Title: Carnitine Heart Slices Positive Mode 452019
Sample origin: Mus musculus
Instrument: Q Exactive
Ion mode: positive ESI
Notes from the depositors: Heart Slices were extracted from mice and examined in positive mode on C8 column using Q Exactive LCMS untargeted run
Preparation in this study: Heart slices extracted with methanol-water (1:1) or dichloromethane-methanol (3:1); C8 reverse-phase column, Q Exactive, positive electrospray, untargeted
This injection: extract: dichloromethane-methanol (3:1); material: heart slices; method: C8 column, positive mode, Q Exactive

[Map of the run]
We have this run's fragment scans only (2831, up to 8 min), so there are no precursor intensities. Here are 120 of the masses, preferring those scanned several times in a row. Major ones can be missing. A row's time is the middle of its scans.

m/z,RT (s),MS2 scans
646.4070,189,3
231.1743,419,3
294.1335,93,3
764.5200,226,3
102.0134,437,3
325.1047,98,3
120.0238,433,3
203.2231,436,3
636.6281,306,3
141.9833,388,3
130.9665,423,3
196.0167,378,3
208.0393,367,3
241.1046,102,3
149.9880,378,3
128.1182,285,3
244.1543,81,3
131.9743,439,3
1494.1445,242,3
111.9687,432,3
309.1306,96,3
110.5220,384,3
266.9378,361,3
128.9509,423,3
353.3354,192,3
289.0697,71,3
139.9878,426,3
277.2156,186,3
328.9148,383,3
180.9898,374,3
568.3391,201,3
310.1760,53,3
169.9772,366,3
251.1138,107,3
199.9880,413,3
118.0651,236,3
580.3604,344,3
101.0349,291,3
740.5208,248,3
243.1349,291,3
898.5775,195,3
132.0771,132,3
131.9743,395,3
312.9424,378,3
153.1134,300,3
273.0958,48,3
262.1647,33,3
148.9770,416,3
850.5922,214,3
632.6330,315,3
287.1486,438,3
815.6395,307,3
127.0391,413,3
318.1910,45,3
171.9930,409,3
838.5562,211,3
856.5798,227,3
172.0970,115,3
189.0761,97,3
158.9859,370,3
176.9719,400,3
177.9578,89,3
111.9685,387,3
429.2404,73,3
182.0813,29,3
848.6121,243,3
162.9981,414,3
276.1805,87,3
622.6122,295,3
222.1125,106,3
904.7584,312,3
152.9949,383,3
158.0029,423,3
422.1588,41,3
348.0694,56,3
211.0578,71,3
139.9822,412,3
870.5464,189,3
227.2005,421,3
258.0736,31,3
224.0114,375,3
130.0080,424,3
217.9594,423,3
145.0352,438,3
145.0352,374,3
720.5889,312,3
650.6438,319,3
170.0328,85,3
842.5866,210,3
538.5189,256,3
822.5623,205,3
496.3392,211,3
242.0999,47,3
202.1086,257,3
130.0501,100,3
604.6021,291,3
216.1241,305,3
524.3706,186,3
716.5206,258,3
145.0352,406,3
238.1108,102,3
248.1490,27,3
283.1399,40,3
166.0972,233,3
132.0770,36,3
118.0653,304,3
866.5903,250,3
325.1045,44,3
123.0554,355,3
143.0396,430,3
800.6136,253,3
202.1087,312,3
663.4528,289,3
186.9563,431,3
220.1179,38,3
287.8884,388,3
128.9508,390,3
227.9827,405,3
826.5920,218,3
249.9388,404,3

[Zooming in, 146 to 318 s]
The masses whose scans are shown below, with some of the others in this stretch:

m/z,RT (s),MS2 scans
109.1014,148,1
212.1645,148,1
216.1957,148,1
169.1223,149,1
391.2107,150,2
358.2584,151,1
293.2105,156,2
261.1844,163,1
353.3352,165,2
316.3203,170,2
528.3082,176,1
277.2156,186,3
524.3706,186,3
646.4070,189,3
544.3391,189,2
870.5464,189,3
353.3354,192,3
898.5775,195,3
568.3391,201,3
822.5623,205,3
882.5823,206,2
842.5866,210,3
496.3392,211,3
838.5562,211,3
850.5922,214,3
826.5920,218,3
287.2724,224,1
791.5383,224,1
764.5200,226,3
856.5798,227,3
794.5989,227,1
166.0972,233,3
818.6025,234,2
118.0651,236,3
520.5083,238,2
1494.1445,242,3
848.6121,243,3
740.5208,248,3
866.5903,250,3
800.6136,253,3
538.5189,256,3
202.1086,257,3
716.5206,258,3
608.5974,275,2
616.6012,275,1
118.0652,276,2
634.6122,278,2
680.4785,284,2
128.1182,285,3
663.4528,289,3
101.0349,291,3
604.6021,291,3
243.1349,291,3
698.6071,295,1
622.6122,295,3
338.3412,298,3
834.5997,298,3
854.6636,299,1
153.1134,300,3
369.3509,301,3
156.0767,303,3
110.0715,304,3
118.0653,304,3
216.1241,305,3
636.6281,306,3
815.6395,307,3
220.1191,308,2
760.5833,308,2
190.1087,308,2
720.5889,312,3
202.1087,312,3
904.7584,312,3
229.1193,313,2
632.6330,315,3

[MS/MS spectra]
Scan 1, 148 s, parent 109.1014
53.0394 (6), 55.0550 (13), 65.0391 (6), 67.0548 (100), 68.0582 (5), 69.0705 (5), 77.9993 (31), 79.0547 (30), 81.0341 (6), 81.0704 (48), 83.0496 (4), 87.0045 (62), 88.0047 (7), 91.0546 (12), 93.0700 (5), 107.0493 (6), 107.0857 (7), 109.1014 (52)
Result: Composition C8H13+; not identified further. Possibly formed in the source.
Peak formulas, by exact mass: 109.1014: precursor | 93.0700: C7H9+ (loss of CH4) | 81.0704: C6H9+ (loss of C2H4) | 79.0547: C6H7+ (loss of C2H6) | 69.0705: C5H9+ (loss of C3H4) | 67.0548: C5H7+ (loss of C3H6) | 65.0391: C5H5+ (loss of C3H8) | 55.0550: C4H7+ (loss of C4H6) | 53.0394: C4H5+ (loss of C4H8)

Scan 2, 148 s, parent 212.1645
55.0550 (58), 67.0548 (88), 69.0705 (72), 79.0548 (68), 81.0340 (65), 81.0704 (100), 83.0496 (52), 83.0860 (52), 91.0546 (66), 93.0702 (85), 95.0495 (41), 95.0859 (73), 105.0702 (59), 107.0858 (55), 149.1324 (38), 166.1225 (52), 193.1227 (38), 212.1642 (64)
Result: Composition C12H22NO2+; not identified further.
Peak formulas, by exact mass: 212.1642: precursor | 166.1225: C10H16NO+ (loss of C2H6O) | 149.1324: C11H17+ (loss of CH5NO2) | 107.0858: C8H11+ (loss of C4H11NO2) | 105.0702: C8H9+ | 95.0859: C7H11+ (loss of C5H11NO2) | 95.0495: C6H7O+ (loss of C6H15NO) | 93.0702: C7H9+ (loss of C5H13NO2) | 91.0546: C7H7+ | 83.0860: C6H11+ (loss of C6H11NO2) | 83.0496: C5H7O+ (loss of C7H15NO) | 81.0704: C6H9+ (loss of C6H13NO2) | 81.0340: C5H5O+ (loss of C7H17NO) | 79.0548: C6H7+ (loss of C6H15NO2) | 69.0705: C5H9+ (loss of C7H13NO2) | 67.0548: C5H7+ (loss of C7H15NO2) | 55.0550: C4H7+ (loss of C8H15NO2)

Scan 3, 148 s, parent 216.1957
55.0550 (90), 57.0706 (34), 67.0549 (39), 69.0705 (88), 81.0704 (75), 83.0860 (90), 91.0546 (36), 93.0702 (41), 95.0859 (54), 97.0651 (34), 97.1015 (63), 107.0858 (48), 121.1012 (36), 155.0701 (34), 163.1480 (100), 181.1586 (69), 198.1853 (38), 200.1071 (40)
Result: Composition C12H26NO2+; not identified further.
Peak formulas, by exact mass: 198.1853: C12H24NO+ (loss of H2O) | 181.1586: C12H21O+ (loss of H2O + NH3) | 163.1480: C12H19+ (loss of 2 H2O + NH3) | 121.1012: C9H13+ | 107.0858: C8H11+ | 97.1015: C7H13+ (loss of C5H13NO2) | 97.0651: C6H9O+ | 95.0859: C7H11+ | 93.0702: C7H9+ | 91.0546: C7H7+ | 83.0860: C6H11+ (loss of C6H15NO2) | 81.0704: C6H9+ | 69.0705: C5H9+ (loss of C7H17NO2) | 67.0549: C5H7+ | 57.0706: C4H9+ (loss of C8H17NO2) | 55.0550: C4H7+ (loss of C8H19NO2)

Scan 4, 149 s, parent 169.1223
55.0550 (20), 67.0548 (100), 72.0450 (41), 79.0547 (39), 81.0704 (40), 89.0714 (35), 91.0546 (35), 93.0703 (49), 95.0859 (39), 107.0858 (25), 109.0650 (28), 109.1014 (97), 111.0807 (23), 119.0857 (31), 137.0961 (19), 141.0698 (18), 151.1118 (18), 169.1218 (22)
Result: Composition C10H17O2+; not identified further.
Peak formulas, by exact mass: 169.1218: precursor | 151.1118: C10H15O+ (loss of H2O) | 137.0961: C9H13O+ (loss of CH4O) | 119.0857: C9H11+ | 111.0807: C7H11O+ (loss of C3H6O) | 109.1014: C8H13+ (loss of C2H4O2) | 109.0650: C7H9O+ (loss of C3H8O) | 107.0858: C8H11+ (loss of C2H6O2) | 95.0859: C7H11+ (loss of C3H6O2) | 93.0703: C7H9+ (loss of C3H8O2) | 91.0546: C7H7+ | 81.0704: C6H9+ (loss of C4H8O2) | 79.0547: C6H7+ (loss of C4H10O2) | 67.0548: C5H7+ (loss of C5H10O2) | 55.0550: C4H7+ (loss of C6H10O2)

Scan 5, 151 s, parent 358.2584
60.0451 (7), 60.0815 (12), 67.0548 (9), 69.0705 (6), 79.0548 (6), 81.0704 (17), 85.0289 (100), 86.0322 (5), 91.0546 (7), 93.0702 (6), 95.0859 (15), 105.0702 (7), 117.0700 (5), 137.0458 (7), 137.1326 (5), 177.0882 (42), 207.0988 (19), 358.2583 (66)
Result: CAR 12:1;O, C19H35NO5, [M+H]+; acylcarnitine by its class-specific fragments. The places of the oxygens and of any double bond are not determined.
Peak formulas, by exact mass: 358.2583: precursor | 137.1326: C10H17+ | 137.0458: C4H9O5+ | 117.0700: C9H9+ | 105.0702: C8H9+ | 95.0859: C7H11+ | 93.0702: C7H9+ | 91.0546: C7H7+ | 85.0289: C4H5O2+ | 81.0704: C6H9+ | 79.0548: C6H7+ | 69.0705: C5H9+ | 67.0548: C5H7+ | 60.0815: C3H10N+ | 60.0451: C2H6NO+

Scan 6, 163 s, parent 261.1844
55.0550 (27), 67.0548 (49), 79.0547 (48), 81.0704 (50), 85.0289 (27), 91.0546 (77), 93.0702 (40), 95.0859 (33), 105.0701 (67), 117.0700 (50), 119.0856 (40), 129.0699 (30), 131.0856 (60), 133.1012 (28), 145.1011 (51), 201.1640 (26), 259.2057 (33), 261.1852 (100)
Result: Tentatively the lipid FA 17:4;O (C17H26O3, [M+H-H2O]+).
Peak formulas, by exact mass: 261.1852: precursor | 201.1640: C15H21+ (loss of C2H4O2) | 145.1011: C11H13+ (loss of C6H12O2) | 133.1012: C10H13+ (loss of C7H12O2) | 131.0856: C10H11+ (loss of C7H14O2) | 129.0699: C10H9+ (loss of C7H16O2) | 119.0856: C9H11+ (loss of C8H14O2) | 117.0700: C9H9+ (loss of C8H16O2) | 105.0701: C8H9+ (loss of C9H16O2) | 95.0859: C7H11+ (loss of C10H14O2) | 93.0702: C7H9+ (loss of C10H16O2) | 91.0546: C7H7+ (loss of C10H18O2) | 85.0289: C4H5O2+ (loss of C13H20) | 81.0704: C6H9+ (loss of C11H16O2) | 79.0547: C6H7+ (loss of C11H18O2) | 67.0548: C5H7+ (loss of C12H18O2) | 55.0550: C4H7+

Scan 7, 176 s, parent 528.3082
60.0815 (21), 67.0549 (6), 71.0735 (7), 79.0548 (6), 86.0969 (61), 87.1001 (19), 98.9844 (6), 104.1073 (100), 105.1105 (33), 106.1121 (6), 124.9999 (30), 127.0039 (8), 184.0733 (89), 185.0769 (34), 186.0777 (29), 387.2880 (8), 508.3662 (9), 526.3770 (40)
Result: Tentative composition C27H47NO7P+. This spectrum alone may not be enough to confirm it.
Peak formulas, by exact mass: 124.9999: C2H6O4P+ | 104.1073: C5H14NO+ | 98.9844: H4O4P+ | 86.0969: C5H12N+ | 79.0548: C6H7+ | 67.0549: C5H7+ | 60.0815: C3H10N+

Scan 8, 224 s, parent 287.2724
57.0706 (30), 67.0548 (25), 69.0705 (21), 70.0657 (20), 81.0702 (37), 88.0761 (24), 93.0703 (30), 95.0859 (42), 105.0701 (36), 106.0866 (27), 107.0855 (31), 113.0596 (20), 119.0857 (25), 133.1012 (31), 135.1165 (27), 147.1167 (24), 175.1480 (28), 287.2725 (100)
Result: By mass alone: 147.1167 C11H15+, 135.1165 C10H15+, 133.1012 C10H13+, 119.0857 C9H11+, 107.0855 C8H11+, 105.0701 C8H9+, 95.0859 C7H11+, 93.0703 C7H9+, 81.0702 C6H9+, 70.0657 C4H8N+, 69.0705 C5H9+, 67.0548 C5H7+, 57.0706 C4H9+. No confident formula. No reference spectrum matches.

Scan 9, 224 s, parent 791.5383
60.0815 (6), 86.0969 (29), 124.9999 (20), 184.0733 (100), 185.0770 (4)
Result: Tentative composition C45H77NO8P+.

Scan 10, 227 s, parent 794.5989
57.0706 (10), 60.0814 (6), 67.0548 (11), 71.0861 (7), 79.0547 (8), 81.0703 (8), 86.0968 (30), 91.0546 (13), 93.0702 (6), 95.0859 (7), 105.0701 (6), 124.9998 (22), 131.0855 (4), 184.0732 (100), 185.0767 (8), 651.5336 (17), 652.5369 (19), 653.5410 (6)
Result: By mass alone: 105.0701 C8H9+, 95.0859 C7H11+, 93.0702 C7H9+, 91.0546 C7H7+, 86.0968 C5H12N+, 81.0703 C6H9+, 79.0547 C6H7+, 71.0861 C5H11+, 67.0548 C5H7+, 60.0814 C3H10N+, 57.0706 C4H9+. No confident formula. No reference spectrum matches.

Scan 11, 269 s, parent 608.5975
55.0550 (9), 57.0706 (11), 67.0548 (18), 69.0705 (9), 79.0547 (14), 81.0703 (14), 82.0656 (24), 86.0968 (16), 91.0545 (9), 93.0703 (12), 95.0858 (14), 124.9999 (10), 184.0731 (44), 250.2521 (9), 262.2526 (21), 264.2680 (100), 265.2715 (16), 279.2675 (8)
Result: ceramide; Cer 18:1;O2/21:0; C39H77NO3; [M+H]+. Double-bond positions are not determined.
Peak formulas, by exact mass: 264.2680: C18H34N+ | 262.2526: C18H32N+ | 95.0858: C7H11+ | 93.0703: C7H9+ | 91.0545: C7H7+ | 82.0656: C5H8N+ | 81.0703: C6H9+ | 79.0547: C6H7+ | 69.0705: C5H9+ | 67.0548: C5H7+ | 57.0706: C4H9+ | 55.0550: C4H7+

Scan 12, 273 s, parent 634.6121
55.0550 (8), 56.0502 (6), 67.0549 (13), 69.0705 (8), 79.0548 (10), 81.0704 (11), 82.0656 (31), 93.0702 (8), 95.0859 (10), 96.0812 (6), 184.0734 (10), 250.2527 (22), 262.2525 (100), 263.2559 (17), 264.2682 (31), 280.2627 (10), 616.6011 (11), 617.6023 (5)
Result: [M+H]+ of Cer 41:2;O2, C41H79NO3 (rule-based lipid annotation). Only the total of carbons and double bonds is known.
Peak formulas, by exact mass: 264.2682: C18H34N+ | 262.2525: C18H32N+ | 250.2527: C17H32N+ | 96.0812: C6H10N+ | 95.0859: C7H11+ | 93.0702: C7H9+ | 82.0656: C5H8N+ | 81.0704: C6H9+ | 79.0548: C6H7+ | 69.0705: C5H9+ | 67.0549: C5H7+ | 56.0502: C3H6N+ | 55.0550: C4H7+

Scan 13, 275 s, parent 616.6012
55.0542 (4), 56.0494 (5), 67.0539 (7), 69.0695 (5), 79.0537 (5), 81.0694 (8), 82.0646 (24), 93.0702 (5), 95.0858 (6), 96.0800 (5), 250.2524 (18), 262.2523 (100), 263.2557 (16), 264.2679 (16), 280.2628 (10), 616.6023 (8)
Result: Comes out with scan 12, and together they fit one molecule, C41H79NO3, as [M+H]+ there and [M+H-H2O]+ here. That would make the ion C41H78NO2+.

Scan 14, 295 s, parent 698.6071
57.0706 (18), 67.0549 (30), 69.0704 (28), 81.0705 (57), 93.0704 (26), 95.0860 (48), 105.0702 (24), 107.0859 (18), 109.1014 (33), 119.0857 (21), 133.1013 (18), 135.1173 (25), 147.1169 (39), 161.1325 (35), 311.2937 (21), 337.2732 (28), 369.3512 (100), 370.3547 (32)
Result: C45H80NO4+; most likely C45H76O4 as [M+NH4]+. No structure assigned. Class: Steroids and steroid derivatives.
Peak formulas, by exact mass: 369.3512: C27H45+ | 337.2732: C21H37O3+ | 161.1325: C12H17+ | 147.1169: C11H15+ | 135.1173: C10H15+ | 133.1013: C10H13+ | 119.0857: C9H11+ | 109.1014: C8H13+ | 107.0859: C8H11+ | 105.0702: C8H9+ | 95.0860: C7H11+ | 93.0704: C7H9+ | 81.0705: C6H9+ | 69.0704: C5H9+ | 67.0549: C5H7+ | 57.0706: C4H9+

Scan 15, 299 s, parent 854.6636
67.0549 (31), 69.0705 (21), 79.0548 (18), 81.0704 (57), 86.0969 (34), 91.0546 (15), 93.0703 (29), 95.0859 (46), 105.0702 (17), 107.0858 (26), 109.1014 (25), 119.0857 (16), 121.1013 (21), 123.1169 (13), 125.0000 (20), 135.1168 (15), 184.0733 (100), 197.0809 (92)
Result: By mass alone: 135.1168 C10H15+, 123.1169 C9H15+, 121.1013 C9H13+, 119.0857 C9H11+, 109.1014 C8H13+, 107.0858 C8H11+, 105.0702 C8H9+, 95.0859 C7H11+, 93.0703 C7H9+, 91.0546 C7H7+, 86.0969 C5H12N+, 81.0704 C6H9+, 79.0548 C6H7+, 69.0705 C5H9+, 67.0549 C5H7+. No confident formula. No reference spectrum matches.

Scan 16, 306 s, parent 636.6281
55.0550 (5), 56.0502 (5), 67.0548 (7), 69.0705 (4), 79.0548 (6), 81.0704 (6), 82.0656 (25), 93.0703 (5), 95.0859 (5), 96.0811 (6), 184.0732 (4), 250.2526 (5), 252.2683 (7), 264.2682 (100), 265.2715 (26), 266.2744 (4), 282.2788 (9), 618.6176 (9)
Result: Lipid: Cer 18:1;O2/23:0 (C41H81NO3, [M+H]+).
Peak formulas, by exact mass: 618.6176: C41H80NO2+ (loss of H2O) | 282.2788: C18H36NO+ | 264.2682: C18H34N+ | 252.2683: C17H34N+ | 250.2526: C17H32N+ | 96.0811: C6H10N+ | 95.0859: C7H11+ | 93.0703: C7H9+ | 82.0656: C5H8N+ | 81.0704: C6H9+ | 79.0548: C6H7+ | 69.0705: C5H9+ | 67.0548: C5H7+ | 56.0502: C3H6N+ | 55.0550: C4H7+

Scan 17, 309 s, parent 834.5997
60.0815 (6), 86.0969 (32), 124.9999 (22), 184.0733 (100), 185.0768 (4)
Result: PC 40:6, C48H84NO8P, [M+H]+; phosphatidylcholine by its class-specific fragments.
Peak formulas, by exact mass: 124.9999: C2H6O4P+ | 86.0969: C5H12N+ | 60.0815: C3H10N+

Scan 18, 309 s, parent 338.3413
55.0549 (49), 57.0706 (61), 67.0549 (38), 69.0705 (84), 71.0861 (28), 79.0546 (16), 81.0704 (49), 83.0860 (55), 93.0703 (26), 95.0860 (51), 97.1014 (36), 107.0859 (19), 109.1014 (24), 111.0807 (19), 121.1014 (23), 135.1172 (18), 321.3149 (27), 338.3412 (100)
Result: FA 22:1 amide, C22H43NO, [M+H]+ (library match). Double-bond position and branching are not determined. Class: fatty acid amide.
Peak formulas, by exact mass: 338.3412: precursor | 135.1172: C10H15+ | 121.1014: C9H13+ | 111.0807: C7H11O+ | 109.1014: C8H13+ | 107.0859: C8H11+ | 97.1014: C7H13+ | 95.0860: C7H11+ | 93.0703: C7H9+ | 83.0860: C6H11+ | 81.0704: C6H9+ | 71.0861: C5H11+ | 69.0705: C5H9+ | 67.0549: C5H7+ | 57.0706: C4H9+ | 55.0549: C4H7+

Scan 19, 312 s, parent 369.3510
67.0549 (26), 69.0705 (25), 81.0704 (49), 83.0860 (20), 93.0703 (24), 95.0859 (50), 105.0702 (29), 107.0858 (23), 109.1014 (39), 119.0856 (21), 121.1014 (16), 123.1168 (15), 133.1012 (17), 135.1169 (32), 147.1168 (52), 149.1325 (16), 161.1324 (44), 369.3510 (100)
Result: Composition C27H45+; not identified further. Class: Steroids and steroid derivatives.
Peak formulas, by exact mass: 369.3510: precursor | 161.1324: C12H17+ | 149.1325: C11H17+ | 147.1168: C11H15+ | 135.1169: C10H15+ | 133.1012: C10H13+ | 123.1168: C9H15+ | 121.1014: C9H13+ | 119.0856: C9H11+ | 109.1014: C8H13+ | 107.0858: C8H11+ | 105.0702: C8H9+ | 95.0859: C7H11+ | 93.0703: C7H9+ | 83.0860: C6H11+ | 81.0704: C6H9+ | 69.0705: C5H9+ | 67.0549: C5H7+

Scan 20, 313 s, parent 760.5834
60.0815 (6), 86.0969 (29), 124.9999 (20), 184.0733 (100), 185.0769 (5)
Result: Lipid: PC 34:1 (C42H82NO8P, [M+H]+). Sum composition; the individual chains are not resolved.
Peak formulas, by exact mass: 124.9999: C2H6O4P+ | 86.0969: C5H12N+ | 60.0815: C3H10N+

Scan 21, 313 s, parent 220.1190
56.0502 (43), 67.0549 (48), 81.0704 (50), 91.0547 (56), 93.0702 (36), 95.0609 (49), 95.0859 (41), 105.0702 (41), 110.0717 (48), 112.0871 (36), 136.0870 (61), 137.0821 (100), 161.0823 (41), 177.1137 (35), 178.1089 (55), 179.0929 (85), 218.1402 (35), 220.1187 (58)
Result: Tentative composition C10H14N5O+. Another ion of the same compound would help confirm this.
Peak formulas, by exact mass: 220.1187: precursor | 179.0929: C8H11N4O+ (loss of C2H3N) | 178.1089: C8H12N5+ (loss of C2H2O) | 161.0823: C8H9N4+ (loss of C2H5NO) | 137.0821: C6H9N4+ (loss of C4H5NO) | 136.0870: C7H10N3+ (loss of C3H4N2O) | 112.0871: C5H10N3+ (loss of C5H4N2O) | 110.0717: C5H8N3+ (loss of C5H6N2O) | 95.0859: C7H11+ (loss of C3H3N5O) | 95.0609: C5H7N2+ (loss of C5H7N3O) | 93.0702: C7H9+ (loss of C3H5N5O) | 91.0547: C7H7+ (loss of C3H7N5O) | 81.0704: C6H9+ (loss of C4H5N5O) | 67.0549: C5H7+ (loss of C5H7N5O) | 56.0502: C3H6N+ (loss of C7H8N4O)

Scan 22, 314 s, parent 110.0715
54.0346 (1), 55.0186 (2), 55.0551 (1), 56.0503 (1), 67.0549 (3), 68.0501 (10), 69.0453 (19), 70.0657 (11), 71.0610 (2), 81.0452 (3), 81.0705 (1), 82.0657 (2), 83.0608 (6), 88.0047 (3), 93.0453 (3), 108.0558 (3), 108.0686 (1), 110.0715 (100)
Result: Composition C5H8N3+; not identified further.
Peak formulas, by exact mass: 110.0715: precursor | 93.0453: C5H5N2+ (loss of NH3) | 83.0608: C4H7N2+ (loss of HCN) | 81.0452: C4H5N2+ (loss of CH3N) | 71.0610: C3H7N2+ (loss of C2HN) | 70.0657: C4H8N+ (loss of CN2) | 69.0453: C3H5N2+ (loss of C2H3N) | 68.0501: C4H6N+ (loss of CH2N2) | 56.0503: C3H6N+ (loss of C2H2N2) | 55.0551: C4H7+ (loss of CHN3) | 54.0346: C3H4N+ (loss of C2H4N2)

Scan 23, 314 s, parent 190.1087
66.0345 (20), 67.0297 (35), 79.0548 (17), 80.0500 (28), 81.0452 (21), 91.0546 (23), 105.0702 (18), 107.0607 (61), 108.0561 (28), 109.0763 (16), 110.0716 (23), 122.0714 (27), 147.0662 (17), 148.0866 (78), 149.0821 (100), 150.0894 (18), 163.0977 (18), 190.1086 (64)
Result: Composition C9H12N5+; not identified further.
Peak formulas, by exact mass: 190.1086: precursor | 163.0977: C8H11N4+ (loss of HCN) | 149.0821: C7H9N4+ (loss of C2H3N) | 148.0866: C8H10N3+ (loss of CH2N2) | 147.0662: C7H7N4+ (loss of C2H5N) | 122.0714: C6H8N3+ (loss of C3H4N2) | 110.0716: C5H8N3+ (loss of C4H4N2) | 109.0763: C6H9N2+ (loss of C3H3N3) | 108.0561: C5H6N3+ (loss of C4H6N2) | 107.0607: C6H7N2+ (loss of C3H5N3) | 81.0452: C4H5N2+ (loss of C5H7N3) | 80.0500: C5H6N+ (loss of C4H6N4) | 79.0548: C6H7+ (loss of C3H5N5) | 67.0297: C3H3N2+ (loss of C6H9N3) | 66.0345: C4H4N+ (loss of C5H8N4)

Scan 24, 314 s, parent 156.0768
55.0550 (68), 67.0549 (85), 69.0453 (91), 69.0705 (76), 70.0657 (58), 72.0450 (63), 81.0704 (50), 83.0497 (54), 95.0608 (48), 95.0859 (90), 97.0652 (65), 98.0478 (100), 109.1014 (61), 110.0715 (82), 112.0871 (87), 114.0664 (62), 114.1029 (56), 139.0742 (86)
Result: C6H10N3O2+; most likely C6H9N3O2 as [M+H]+. No structure assigned.
Peak formulas, by exact mass: 139.0742: C6H9N3O+• | 114.0664: C4H8N3O+ (loss of C2H2O) | 112.0871: C5H10N3+ (loss of CO2) | 110.0715: C5H8N3+ (loss of CH2O2) | 95.0608: C5H7N2+ (loss of CH3NO2) | 83.0497: C5H7O+ (loss of CH3N3O) | 72.0450: C3H6NO+ (loss of C3H4N2O) | 70.0657: C4H8N+ (loss of C2H2N2O2) | 69.0705: C5H9+ (loss of CHN3O2) | 69.0453: C3H5N2+ (loss of C3H5NO2) | 67.0549: C5H7+ (loss of CH3N3O2) | 55.0550: C4H7+ (loss of C2H3N3O2)

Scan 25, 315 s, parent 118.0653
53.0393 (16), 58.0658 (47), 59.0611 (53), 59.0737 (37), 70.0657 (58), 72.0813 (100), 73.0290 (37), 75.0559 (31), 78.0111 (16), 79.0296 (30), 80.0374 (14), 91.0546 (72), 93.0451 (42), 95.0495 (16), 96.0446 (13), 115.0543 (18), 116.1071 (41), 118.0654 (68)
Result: Composition C8H8N+; not identified further. This scan alone may not settle the call.

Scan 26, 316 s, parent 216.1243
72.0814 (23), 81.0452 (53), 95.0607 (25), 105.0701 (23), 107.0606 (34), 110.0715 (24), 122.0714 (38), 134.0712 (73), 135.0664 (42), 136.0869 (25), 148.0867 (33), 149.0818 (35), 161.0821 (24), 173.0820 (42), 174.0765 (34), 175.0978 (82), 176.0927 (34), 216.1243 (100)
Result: Composition C11H14N5+; not identified further. This scan alone may not settle the call.
Peak formulas, by exact mass: 216.1243: precursor | 176.0927: C8H10N5+ (loss of C3H4) | 175.0978: C9H11N4+ (loss of C2H3N) | 173.0820: C9H9N4+ (loss of C2H5N) | 161.0821: C8H9N4+ (loss of C3H5N) | 149.0818: C7H9N4+ (loss of C4H5N) | 148.0867: C8H10N3+ (loss of C3H4N2) | 136.0869: C7H10N3+ (loss of C4H4N2) | 135.0664: C6H7N4+ (loss of C5H7N) | 134.0712: C7H8N3+ (loss of C4H6N2) | 122.0714: C6H8N3+ (loss of C5H6N2) | 110.0715: C5H8N3+ (loss of C6H6N2) | 107.0606: C6H7N2+ (loss of C5H7N3) | 105.0701: C8H9+ (loss of C3H5N5) | 95.0607: C5H7N2+ (loss of C6H7N3) | 81.0452: C4H5N2+ (loss of C7H9N3) | 72.0814: C4H10N+ (loss of C7H4N4)

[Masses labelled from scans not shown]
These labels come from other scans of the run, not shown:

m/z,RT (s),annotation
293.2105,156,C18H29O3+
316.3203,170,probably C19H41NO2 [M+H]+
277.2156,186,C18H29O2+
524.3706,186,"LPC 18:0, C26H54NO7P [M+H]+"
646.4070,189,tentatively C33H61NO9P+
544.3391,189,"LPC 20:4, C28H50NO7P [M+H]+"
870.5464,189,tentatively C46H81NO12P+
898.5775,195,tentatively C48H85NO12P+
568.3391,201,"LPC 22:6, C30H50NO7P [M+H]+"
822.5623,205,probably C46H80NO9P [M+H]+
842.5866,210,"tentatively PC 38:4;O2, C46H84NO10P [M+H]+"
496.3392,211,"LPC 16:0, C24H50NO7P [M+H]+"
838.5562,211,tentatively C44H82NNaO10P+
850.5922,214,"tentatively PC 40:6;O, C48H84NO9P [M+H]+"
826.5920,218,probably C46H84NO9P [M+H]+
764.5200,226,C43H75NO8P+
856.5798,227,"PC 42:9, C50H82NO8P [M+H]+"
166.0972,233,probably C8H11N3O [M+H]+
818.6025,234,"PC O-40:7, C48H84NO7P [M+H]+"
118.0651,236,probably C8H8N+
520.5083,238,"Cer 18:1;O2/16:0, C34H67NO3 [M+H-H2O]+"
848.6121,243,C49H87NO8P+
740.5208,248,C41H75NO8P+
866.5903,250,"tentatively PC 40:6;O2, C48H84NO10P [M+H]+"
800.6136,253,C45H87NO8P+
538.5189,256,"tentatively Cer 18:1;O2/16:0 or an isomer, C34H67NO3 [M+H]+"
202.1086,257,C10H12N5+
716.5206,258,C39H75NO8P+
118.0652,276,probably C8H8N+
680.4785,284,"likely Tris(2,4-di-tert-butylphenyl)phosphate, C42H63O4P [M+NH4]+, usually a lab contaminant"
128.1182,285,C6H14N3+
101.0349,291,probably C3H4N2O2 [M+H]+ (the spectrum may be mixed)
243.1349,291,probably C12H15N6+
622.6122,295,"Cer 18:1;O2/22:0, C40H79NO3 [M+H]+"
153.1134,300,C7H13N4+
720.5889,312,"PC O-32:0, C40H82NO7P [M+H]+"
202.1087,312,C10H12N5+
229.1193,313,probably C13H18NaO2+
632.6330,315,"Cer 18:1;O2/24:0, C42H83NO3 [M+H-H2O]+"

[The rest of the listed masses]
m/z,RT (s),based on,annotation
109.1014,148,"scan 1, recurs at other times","probably C8H13+ (perhaps background, or a peak's tail)"
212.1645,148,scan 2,C12H22NO2+
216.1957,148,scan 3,C12H26NO2+
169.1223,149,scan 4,C10H17O2+
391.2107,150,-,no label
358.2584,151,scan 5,"CAR 12:1;O, C19H35NO5 [M+H]+"
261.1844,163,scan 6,"tentatively FA 17:4;O, C17H26O3 [M+H-H2O]+"
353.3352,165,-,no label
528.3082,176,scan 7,tentatively C27H47NO7P+
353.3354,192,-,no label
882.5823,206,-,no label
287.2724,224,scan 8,no label
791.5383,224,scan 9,perhaps an isotope peak of C45H77NO8P+
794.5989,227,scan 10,no label
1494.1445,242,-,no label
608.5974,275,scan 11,"Cer 18:1;O2/21:0, C39H77NO3 [M+H]+"
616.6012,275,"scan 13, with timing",probably [M+H-H2O]+ of the molecule that gives 634.6122 (Cer 41:2;O2)
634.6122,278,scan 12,"Cer 41:2;O2, C41H79NO3 [M+H]+"
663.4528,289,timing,"probably [M+H]+ of the molecule that gives 680.4785 (likely Tris(2,4-di-tert-butylphenyl)phosphate), usually a lab contaminant"
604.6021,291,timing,probably [M+H-H2O]+ of the molecule that gives 622.6122 (Cer 18:1;O2/22:0)
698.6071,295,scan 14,probably C45H76O4 [M+NH4]+
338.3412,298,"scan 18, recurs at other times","putatively FA 22:1 amide, C22H43NO [M+H]+, usually a lab contaminant (perhaps background, or a peak's tail)"
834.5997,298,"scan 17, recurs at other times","PC 40:6, C48H84NO8P [M+H]+ (perhaps background, or a peak's tail)"
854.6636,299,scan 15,no label
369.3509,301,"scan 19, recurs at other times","C27H45+ (perhaps background, or a peak's tail)"
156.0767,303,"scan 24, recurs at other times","probably C6H9N3O2 [M+H]+ (perhaps background, or a peak's tail)"
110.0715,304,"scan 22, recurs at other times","C5H8N3+ (perhaps background, or a peak's tail)"
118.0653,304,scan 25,probably C8H8N+
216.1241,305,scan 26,probably C11H14N5+
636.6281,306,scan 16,"Cer 18:1;O2/23:0, C41H81NO3 [M+H]+"
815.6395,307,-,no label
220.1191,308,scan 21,tentatively C10H14N5O+
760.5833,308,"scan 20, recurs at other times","PC 34:1, C42H82NO8P [M+H]+ (perhaps background, or a peak's tail)"
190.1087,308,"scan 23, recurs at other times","C9H12N5+ (perhaps background, or a peak's tail)"
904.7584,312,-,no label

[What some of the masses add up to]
- At 278 s, 2 masses probably come from one molecule, Cer 41:2;O2 (C41H79NO3): 634.6122 [M+H]+ and 616.6012 [M+H-H2O]+.
- At 284 s, 2 masses probably come from one molecule, likely Tris(2,4-di-tert-butylphenyl)phosphate (C42H63O4P), usually a lab contaminant: 680.4785 [M+NH4]+ and 663.4528 [M+H]+.
- At 295 s, 2 masses probably come from one molecule, Cer 18:1;O2/22:0 (C40H79NO3): 622.6122 [M+H]+ and 604.6021 [M+H-H2O]+.